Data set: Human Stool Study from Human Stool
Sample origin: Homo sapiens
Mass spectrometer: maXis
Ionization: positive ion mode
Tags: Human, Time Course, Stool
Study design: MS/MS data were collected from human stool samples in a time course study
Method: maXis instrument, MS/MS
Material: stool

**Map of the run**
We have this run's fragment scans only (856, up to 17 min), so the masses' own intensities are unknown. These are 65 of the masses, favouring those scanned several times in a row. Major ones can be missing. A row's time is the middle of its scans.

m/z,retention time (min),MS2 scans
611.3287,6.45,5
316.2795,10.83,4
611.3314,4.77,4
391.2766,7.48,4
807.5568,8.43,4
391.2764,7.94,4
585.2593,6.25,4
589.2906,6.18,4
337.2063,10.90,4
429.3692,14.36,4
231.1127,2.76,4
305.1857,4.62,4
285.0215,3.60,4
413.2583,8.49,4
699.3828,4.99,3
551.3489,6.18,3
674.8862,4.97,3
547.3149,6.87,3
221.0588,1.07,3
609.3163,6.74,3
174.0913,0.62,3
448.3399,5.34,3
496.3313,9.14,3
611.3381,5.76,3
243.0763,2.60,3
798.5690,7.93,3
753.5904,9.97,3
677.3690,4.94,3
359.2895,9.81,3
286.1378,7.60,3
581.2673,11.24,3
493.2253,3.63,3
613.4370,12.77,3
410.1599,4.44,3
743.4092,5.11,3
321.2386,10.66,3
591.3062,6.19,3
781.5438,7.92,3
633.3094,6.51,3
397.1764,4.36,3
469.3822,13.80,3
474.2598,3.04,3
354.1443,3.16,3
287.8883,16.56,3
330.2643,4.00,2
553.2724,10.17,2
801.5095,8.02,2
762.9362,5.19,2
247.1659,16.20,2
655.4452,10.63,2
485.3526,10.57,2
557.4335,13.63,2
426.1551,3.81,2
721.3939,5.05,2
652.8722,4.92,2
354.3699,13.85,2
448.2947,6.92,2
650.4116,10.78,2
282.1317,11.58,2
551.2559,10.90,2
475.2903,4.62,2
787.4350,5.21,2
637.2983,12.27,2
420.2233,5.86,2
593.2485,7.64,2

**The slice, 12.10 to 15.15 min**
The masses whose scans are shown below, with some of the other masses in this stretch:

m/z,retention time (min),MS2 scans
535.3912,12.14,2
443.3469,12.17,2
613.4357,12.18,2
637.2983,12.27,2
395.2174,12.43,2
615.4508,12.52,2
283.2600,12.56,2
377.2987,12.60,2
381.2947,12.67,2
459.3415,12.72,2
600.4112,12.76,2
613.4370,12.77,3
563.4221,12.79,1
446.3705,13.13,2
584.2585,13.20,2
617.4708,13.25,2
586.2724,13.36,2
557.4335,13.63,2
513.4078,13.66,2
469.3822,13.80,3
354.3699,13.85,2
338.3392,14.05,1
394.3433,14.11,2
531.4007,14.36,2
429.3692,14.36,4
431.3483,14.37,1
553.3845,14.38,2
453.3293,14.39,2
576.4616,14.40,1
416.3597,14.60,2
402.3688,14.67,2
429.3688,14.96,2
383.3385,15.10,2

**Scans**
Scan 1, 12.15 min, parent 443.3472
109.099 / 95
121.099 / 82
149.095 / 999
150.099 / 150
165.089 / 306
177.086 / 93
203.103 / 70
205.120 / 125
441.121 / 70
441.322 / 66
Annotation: Tentative composition C29H47O3+. A better scan would help confirm this. Confidence 0.90.
Peak formulas, by exact mass: m/z 205.120 C13H17O2+ | m/z 149.095 C10H13O+ | m/z 109.099 C8H13+

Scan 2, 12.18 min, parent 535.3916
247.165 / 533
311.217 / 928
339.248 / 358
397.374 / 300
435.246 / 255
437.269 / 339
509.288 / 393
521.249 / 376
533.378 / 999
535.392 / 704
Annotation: Not annotated.

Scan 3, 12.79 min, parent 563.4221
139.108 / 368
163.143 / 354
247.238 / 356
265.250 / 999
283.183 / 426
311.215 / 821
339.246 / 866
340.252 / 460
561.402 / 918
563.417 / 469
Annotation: Unknown.

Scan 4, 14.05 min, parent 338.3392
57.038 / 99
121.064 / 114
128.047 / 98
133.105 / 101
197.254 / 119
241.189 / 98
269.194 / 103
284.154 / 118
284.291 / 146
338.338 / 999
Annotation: Tentative composition C22H44NO+. A better scan would help confirm this.

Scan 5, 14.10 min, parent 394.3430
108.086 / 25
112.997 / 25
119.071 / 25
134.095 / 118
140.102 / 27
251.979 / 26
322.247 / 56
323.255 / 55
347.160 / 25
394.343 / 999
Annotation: The ion is C28H44N+. A better scan would help confirm this.

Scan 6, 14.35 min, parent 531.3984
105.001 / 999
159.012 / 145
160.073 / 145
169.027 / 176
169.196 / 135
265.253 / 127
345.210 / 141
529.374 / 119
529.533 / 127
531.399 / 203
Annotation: By mass alone: 169.196 C12H25+.

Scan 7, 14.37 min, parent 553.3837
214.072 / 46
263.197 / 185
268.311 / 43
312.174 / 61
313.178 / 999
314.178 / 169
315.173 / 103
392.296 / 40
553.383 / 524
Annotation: Tentatively vitamin e succinate, Cc1c(C)c2c(c(C)c1OC(=O)CCC(=O)O)CCC(C)(CCCC(C)CCCC(C)CCCC(C)C)O2 or a related isomer (C33H54O5, [M+Na]+). Confidence 0.56.
Peak formulas, by exact mass: m/z 553.383 precursor | m/z 263.197 C15H28NaO2+

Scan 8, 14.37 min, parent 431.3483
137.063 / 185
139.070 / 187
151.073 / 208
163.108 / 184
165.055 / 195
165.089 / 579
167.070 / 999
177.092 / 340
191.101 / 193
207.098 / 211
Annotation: Tentative composition C28H47O3+. A better scan would help confirm this. Much of the strong signal is not assigned to this ion.

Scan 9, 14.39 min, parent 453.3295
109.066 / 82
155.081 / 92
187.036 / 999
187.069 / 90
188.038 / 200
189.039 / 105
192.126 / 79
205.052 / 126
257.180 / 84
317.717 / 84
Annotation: Tentative composition C28H46NaO3+. Another ion of the same compound would help confirm this. Confidence 0.67.
Peak formulas, by exact mass: m/z 187.036 C9H8NaO3+ | m/z 109.066 C7H9O+

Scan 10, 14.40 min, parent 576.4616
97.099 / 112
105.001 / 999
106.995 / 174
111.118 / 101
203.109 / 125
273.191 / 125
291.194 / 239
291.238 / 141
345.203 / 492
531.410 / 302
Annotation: Likely formula C32H62O5S ([M+NH4]+, ion C32H66NO5S+). Confidence 0.83. Class: Carboxylic acids and derivatives. A better scan would help confirm this.
Peak formulas, by exact mass: m/z 531.410 C30H59O5S+ loss of C2H7N | m/z 291.238 C16H35O2S+ | m/z 291.194 C18H27O3+ | m/z 273.191 C15H29O2S+ | m/z 203.109 C10H19O2S+ | m/z 111.118 C8H15+ | m/z 105.001 C3H5O2S+ | m/z 97.099 C7H13+

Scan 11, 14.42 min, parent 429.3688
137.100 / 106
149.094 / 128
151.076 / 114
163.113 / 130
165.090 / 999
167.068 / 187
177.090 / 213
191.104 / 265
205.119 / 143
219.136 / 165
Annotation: The ion is C29H49O2+. Confidence 0.94. Class: Prenol lipids. A better scan would help confirm this.
Peak formulas, by exact mass: m/z 219.136 C14H19O2+ | m/z 177.090 C11H13O2+ | m/z 165.090 C10H13O2+ | m/z 163.113 C11H15O+ | m/z 151.076 C9H11O2+

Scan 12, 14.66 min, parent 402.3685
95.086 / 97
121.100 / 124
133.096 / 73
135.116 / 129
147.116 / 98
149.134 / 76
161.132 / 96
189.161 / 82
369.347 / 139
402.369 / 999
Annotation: Ranked ion formulas (unconfirmed): C27H48NO+, score 0.63. The first would be C27H47NO as [M+H]+. Assuming C27H48NO+: assigned ions: 161.132 C12H17+, 149.134 C11H17+, 147.116 C11H15+, 135.116 C10H15+, 121.100 C9H13+, 95.086 C7H11+.

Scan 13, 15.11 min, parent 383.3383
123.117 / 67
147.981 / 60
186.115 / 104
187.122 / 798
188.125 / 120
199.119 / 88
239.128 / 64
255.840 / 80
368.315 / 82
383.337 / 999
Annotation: Tentative composition C26H43N2+. A better scan would help confirm this. Confidence 0.70.
Peak formulas, by exact mass: m/z 187.122 C12H15N2+ | m/z 123.117 C9H15+

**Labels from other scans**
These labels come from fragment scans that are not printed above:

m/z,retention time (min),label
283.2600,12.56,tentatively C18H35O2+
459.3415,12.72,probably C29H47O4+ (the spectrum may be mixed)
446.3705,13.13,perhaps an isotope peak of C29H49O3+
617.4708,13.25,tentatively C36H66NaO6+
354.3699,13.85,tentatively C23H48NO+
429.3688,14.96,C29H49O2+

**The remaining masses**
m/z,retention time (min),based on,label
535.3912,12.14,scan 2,unlabelled
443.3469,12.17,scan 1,tentatively C29H47O3+
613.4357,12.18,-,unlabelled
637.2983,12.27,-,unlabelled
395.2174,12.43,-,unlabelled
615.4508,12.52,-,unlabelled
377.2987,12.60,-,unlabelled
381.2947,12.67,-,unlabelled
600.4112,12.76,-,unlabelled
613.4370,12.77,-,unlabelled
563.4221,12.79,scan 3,unlabelled
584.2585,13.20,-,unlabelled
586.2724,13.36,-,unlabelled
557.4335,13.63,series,"probably an ethoxylated polymer, one of a series 44.026 Da apart in neutral mass"
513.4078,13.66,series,"probably an ethoxylated polymer, one of a series 44.026 Da apart in neutral mass"
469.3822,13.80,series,"probably an ethoxylated polymer, one of a series 44.026 Da apart in neutral mass"
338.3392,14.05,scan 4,tentatively C22H44NO+
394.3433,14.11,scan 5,probably C28H44N+
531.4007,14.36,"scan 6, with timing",probably [M+H]+ of the molecule that gives 553.3845 (tentatively vitamin e succinate or an isomer)
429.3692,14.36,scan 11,probably C29H49O2+
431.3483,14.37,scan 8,tentatively C28H47O3+ (the spectrum may be mixed)
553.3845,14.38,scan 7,"tentatively vitamin e succinate or an isomer, C33H54O5 [M+Na]+"
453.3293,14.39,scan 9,tentatively C28H46NaO3+
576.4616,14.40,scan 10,probably C32H62O5S [M+NH4]+
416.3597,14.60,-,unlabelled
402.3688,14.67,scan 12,unlabelled
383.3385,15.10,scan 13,tentatively C26H43N2+

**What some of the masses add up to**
- At 14.38 min, 2 masses probably come from one molecule, tentatively vitamin e succinate or an isomer (C33H54O5): 553.3845 [M+Na]+ and 531.4007 [M+H]+.